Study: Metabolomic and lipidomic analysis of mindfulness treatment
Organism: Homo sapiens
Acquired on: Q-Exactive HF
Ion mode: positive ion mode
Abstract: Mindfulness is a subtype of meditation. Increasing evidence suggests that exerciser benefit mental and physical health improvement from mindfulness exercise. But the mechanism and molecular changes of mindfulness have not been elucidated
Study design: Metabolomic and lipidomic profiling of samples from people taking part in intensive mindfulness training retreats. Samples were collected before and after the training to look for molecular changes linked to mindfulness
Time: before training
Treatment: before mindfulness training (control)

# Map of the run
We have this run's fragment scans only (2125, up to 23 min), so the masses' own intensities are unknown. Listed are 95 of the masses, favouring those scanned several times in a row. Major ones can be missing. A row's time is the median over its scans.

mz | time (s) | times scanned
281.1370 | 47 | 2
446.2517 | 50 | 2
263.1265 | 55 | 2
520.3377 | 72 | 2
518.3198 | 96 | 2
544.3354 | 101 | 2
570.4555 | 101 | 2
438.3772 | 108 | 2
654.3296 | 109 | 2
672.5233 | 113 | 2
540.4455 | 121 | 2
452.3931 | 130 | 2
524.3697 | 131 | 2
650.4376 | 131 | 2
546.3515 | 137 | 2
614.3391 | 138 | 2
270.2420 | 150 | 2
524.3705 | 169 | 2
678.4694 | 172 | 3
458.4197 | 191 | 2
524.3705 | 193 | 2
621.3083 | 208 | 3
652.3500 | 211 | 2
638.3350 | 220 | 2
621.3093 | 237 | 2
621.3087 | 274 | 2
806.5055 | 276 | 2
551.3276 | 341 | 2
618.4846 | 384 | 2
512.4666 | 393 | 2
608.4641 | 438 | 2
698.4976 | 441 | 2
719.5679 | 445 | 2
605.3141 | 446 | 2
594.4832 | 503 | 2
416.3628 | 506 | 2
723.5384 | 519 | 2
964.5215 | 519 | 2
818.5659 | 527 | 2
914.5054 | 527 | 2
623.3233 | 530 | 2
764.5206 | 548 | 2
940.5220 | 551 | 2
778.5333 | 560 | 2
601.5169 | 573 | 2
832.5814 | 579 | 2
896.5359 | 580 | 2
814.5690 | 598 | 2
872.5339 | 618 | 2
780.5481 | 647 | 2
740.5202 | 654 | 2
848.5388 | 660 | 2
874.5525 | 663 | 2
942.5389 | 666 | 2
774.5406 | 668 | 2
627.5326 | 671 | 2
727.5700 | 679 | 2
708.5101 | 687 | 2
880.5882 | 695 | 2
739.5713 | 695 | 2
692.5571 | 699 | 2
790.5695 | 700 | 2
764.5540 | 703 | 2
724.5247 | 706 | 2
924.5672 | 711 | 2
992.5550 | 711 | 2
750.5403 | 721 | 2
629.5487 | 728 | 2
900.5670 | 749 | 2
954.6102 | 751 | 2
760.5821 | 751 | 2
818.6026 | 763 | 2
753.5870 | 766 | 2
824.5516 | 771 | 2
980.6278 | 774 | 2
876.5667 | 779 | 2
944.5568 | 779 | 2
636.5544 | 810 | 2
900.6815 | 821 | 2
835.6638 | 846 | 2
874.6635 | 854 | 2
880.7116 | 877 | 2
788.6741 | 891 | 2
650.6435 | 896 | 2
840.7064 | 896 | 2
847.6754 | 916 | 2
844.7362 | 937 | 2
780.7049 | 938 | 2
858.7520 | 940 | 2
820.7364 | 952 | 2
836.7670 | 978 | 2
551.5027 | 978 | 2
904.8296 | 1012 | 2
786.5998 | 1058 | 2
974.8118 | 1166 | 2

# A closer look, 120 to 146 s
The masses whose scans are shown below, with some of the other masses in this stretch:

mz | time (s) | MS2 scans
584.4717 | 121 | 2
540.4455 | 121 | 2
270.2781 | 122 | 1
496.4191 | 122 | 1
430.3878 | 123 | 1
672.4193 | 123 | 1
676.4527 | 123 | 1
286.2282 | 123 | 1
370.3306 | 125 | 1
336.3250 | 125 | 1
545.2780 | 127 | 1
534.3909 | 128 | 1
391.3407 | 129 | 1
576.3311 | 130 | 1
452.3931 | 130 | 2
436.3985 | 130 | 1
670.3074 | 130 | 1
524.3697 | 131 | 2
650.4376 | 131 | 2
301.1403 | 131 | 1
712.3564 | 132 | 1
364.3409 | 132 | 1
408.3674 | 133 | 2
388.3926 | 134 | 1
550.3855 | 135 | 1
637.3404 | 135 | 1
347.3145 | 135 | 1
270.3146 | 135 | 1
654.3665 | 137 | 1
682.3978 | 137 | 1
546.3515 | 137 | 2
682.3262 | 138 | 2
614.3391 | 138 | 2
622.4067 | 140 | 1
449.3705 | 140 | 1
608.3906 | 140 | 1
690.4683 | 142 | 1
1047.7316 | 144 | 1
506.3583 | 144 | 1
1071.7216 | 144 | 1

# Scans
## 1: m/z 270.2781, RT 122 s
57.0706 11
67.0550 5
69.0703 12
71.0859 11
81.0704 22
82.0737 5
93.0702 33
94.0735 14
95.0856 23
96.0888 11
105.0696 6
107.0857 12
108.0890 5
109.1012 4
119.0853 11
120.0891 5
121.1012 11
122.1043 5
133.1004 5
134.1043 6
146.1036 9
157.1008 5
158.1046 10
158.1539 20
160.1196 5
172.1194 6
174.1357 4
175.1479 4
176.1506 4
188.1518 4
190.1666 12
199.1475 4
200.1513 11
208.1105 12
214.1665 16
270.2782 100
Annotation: Tentative composition C17H36NO+. May be an in-source fragment.

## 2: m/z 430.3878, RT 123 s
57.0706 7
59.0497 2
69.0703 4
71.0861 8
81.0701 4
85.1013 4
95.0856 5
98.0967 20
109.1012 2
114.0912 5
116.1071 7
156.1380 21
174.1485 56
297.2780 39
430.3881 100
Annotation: Ion C25H52NO4+, likely [M+H]+ of C25H51NO4; structure open. Confidence 0.96. Likely class: Fatty Acyls.
Possible structures for C25H51NO4 [M+H]+ (probability): 19% CCCCCCCCCCCCCCCC(=O)OC(C)CN(CC(C)O)CC(C)O (in silico); 81% other
Assigned peaks: 430.3881: precursor; 174.1485: C9H20NO2+; 156.1380: C9H18NO+; 116.1071: C6H14NO+; 114.0912: C6H12NO+; 98.0967: C6H12N+; 95.0856: C7H11+; 85.1013: C6H13+; 81.0701: C6H9+; 71.0861: C5H11+; 69.0703: C5H9+; 57.0706: C4H9+

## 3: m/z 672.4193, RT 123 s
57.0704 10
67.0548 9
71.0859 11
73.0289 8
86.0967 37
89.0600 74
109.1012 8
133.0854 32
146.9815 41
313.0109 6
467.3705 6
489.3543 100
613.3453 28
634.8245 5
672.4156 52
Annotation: Low-mass fragments fit 109.1012 C8H13+, 89.0600 C4H9O2+, 86.0967 C5H12N+, 73.0289 C3H5O2+, 71.0859 C5H11+, 67.0548 C5H7+, 57.0704 C4H9+.

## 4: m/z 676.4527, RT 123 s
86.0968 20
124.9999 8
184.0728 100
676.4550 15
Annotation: Tentative composition C35H67NO9P+.
Assigned peaks: 676.4550: precursor; 184.0728: C5H15NO4P+; 124.9999: C2H6O4P+; 86.0968: C5H12N+

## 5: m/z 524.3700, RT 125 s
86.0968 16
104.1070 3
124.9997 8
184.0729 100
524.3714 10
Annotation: Lipid: LPC 18:0 (C26H54NO7P, [M+H]+).
Assigned peaks: 524.3714: precursor; 184.0729: C5H15NO4P+; 124.9997: C2H6O4P+; 86.0968: C5H12N+

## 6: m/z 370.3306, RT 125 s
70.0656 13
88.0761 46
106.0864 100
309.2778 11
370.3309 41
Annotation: Tentative: FA 18:1 amide of diethanolamine (C22H43NO3, [M+H]+).
Assigned peaks: 370.3309: precursor; 106.0864: C4H12NO2+; 88.0761: C4H10NO+; 70.0656: C4H8N+

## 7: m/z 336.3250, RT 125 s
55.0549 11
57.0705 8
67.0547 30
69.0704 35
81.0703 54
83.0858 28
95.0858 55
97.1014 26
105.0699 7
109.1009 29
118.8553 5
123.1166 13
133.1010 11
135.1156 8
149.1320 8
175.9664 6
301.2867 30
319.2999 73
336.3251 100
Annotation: The ion is C22H42NO+. Confidence 0.99.
Assigned peaks: 336.3251: precursor; 319.2999: C22H39O+ (NH3 lost); 149.1320: C11H17+; 133.1010: C10H13+; 123.1166: C9H15+; 109.1009: C8H13+; 105.0699: C8H9+; 97.1014: C7H13+; 95.0858: C7H11+; 83.0858: C6H11+; 81.0703: C6H9+; 69.0704: C5H9+; 67.0547: C5H7+; 57.0705: C4H9+; 55.0549: C4H7+

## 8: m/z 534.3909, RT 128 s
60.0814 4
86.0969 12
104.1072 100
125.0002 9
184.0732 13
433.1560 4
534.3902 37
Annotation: The ion is C28H57NO6P+. Confidence 0.99.
Assigned peaks: 534.3902: precursor; 184.0732: C5H15NO4P+; 125.0002: C2H6O4P+; 104.1072: C5H14NO+; 86.0969: C5H12N+; 60.0814: C3H10N+

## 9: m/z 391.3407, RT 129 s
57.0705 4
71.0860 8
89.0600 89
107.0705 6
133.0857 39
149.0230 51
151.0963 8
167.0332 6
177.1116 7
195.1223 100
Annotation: [M+H]+ of C22H46O5; probably 2-[2-[2-(2-tetradecoxyethoxy)ethoxy]ethoxy]ethanol, CCCCCCCCCCCCCCOCCOCCOCCOCCO or a near isomer. Confidence 0.71.
Assigned peaks: 195.1223: C8H19O5+; 151.0963: C6H15O4+; 107.0705: C4H11O3+; 71.0860: C5H11+; 57.0705: C4H9+

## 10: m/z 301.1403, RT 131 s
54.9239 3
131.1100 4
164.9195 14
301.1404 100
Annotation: The ion is C16H22NaO4+. Another ion of the same compound would help confirm this.

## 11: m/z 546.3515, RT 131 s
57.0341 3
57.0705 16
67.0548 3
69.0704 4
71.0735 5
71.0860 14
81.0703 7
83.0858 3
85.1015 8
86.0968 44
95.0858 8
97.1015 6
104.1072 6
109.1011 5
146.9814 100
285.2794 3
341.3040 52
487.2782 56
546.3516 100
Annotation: The ion is C26H54NNaO7P+. Confidence 1.00.
Assigned peaks: 546.3516: precursor; 487.2782: C23H45NaO7P+ (C3H9N lost); 146.9814: C2H5NaO4P+; 109.1011: C8H13+; 104.1072: C5H14NO+; 97.1015: C7H13+; 95.0858: C7H11+; 86.0968: C5H12N+; 85.1015: C6H13+; 81.0703: C6H9+; 71.0860: C5H11+; 69.0704: C5H9+; 57.0705: C4H9+

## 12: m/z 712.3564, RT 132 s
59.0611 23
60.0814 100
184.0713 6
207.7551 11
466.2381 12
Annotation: Low-mass fragments fit 60.0814 C3H10N+, 59.0611 C2H7N2+.

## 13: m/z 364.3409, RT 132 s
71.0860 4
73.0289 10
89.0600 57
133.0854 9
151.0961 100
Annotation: [M+NH4]+ of C20H42O4; a weak lead is 2-[2-(2-tetradecoxyethoxy)ethoxy]ethanol, CCCCCCCCCCCCCCOCCOCCOCCO or something close to it. Confidence 0.51.
Assigned peaks: 151.0961: C6H15O4+; 73.0289: C3H5O2+

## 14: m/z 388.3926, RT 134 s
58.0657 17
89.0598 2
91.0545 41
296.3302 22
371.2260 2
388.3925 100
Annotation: N-Benzyldimethylstearyl ammonium, CCCCCCCCCCCCCCCCCC[N+](C)(C)Cc1ccccc1 or a close isomer (C27H50N, [M]+). Confidence 0.97. Likely class: Benzene and substituted derivatives.
Assigned peaks: 388.3925: precursor; 91.0545: C7H7+; 58.0657: C3H8N+

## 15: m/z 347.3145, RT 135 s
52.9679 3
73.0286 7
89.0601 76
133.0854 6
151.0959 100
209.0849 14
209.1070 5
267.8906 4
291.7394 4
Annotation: Comes out with scan 13, and the two masses fit one molecule, C20H42O4, as [M+NH4]+ there and [M+H]+ here. [M+H]+ of C20H42O4; probably 2-[2-(2-tetradecoxyethoxy)ethoxy]ethanol, CCCCCCCCCCCCCCOCCOCCOCCO or a near isomer. Confidence 0.72.
Assigned peaks: 151.0959: C6H15O4+; 73.0286: C3H5O2+

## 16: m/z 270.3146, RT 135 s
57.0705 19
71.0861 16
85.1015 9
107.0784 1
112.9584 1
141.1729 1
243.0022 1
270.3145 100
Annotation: The ion is C18H40N+. Confidence 1.00.
Assigned peaks: 270.3145: precursor; 85.1015: C6H13+; 71.0861: C5H11+; 57.0705: C4H9+

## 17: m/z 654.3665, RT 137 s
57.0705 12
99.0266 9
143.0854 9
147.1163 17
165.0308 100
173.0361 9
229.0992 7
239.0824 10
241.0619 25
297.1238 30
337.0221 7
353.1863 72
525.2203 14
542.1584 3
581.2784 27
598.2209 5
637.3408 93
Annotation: Low-mass fragments fit 143.0854 C11H11+, 57.0705 C4H9+.

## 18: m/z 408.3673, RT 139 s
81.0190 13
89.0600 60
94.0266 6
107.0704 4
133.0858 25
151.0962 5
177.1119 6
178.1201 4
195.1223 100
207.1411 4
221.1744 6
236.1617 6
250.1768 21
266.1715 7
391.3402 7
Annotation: Elutes with scan 9, and together they fit one molecule, C22H46O5, as [M+H]+ there and [M+NH4]+ here. That would make the ion C22H50NO5+.
Possible structures for C22H46O5 [M+NH4]+ (probability): 30% 2-[2-[2-(2-tetradecoxyethoxy)ethoxy]ethoxy]ethanol, CCCCCCCCCCCCCCOCCOCCOCCOCCO; 3% CCCCCCCCCCCCC(C)OCCOCCOCCOCCO (in silico); 67% other
Assigned peaks: 221.1744: C11H25O4+; 195.1223: C8H19O5+; 151.0962: C6H15O4+; 107.0704: C4H11O3+

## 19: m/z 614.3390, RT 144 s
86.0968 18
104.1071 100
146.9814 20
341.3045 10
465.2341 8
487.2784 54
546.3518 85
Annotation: Low-mass fragments fit 104.1071 C5H14NO+, 86.0968 C5H12N+.

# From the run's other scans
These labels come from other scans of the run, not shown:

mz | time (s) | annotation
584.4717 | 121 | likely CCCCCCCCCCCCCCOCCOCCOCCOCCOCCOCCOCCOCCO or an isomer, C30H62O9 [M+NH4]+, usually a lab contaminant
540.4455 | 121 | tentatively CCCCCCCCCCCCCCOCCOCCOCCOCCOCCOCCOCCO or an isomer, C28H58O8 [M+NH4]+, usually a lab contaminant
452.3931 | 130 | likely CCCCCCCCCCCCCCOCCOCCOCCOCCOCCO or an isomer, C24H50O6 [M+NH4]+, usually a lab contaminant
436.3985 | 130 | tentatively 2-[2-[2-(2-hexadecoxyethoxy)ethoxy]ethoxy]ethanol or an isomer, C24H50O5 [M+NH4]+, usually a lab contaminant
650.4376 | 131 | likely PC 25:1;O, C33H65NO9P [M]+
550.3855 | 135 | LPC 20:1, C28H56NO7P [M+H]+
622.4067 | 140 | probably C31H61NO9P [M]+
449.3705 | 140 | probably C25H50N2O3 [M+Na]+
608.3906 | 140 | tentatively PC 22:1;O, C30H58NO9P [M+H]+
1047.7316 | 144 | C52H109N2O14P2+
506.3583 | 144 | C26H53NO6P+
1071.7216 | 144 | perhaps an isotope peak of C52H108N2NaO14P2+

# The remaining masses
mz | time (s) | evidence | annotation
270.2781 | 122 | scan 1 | tentatively C17H36NO+
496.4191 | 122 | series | likely an ethoxylated polymer, one of a series with steps of C2H4O
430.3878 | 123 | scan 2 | probably C25H51NO4 [M+H]+
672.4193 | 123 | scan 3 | no label
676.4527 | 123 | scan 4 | tentatively C35H67NO9P+
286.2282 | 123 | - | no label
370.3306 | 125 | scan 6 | tentatively FA 18:1 amide of diethanolamine or an isomer, C22H43NO3 [M+H]+, usually a lab contaminant
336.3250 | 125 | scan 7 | C22H42NO+
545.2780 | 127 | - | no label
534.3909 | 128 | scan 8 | C28H57NO6P+
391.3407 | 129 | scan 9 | likely 2-[2-[2-(2-tetradecoxyethoxy)ethoxy]ethoxy]ethanol or an isomer, C22H46O5 [M+H]+, usually a lab contaminant
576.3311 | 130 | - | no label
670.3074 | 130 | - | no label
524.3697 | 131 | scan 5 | LPC 18:0, C26H54NO7P [M+H]+
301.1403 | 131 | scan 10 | probably C16H22NaO4+
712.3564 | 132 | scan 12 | no label
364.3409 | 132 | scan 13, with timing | probably [M+NH4]+ of the molecule that gives 347.3145 (likely 2-[2-(2-tetradecoxyethoxy)ethoxy]ethanol or an isomer), usually a lab contaminant
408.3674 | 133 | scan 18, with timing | probably [M+NH4]+ of the molecule that gives 391.3407 (C22H46O5), usually a lab contaminant
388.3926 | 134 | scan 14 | N-Benzyldimethylstearyl ammonium or an isomer, C27H50N [M]+, usually a lab contaminant
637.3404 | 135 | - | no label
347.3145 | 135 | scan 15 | likely 2-[2-(2-tetradecoxyethoxy)ethoxy]ethanol or an isomer, C20H42O4 [M+H]+, usually a lab contaminant
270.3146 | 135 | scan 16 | C18H40N+
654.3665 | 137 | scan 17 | no label
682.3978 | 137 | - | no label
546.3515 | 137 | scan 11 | C26H54NNaO7P+
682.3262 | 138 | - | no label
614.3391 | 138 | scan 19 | no label
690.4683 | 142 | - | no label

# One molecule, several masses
- At 129 s, 2 masses probably come from one molecule, likely 2-[2-[2-(2-tetradecoxyethoxy)ethoxy]ethoxy]ethanol or an isomer (C22H46O5), usually a lab contaminant: 391.3407 [M+H]+ and 408.3674 [M+NH4]+.
- At 135 s, 2 masses probably come from one molecule, likely 2-[2-(2-tetradecoxyethoxy)ethoxy]ethanol or an isomer (C20H42O4), usually a lab contaminant: 347.3145 [M+H]+ and 364.3409 [M+NH4]+.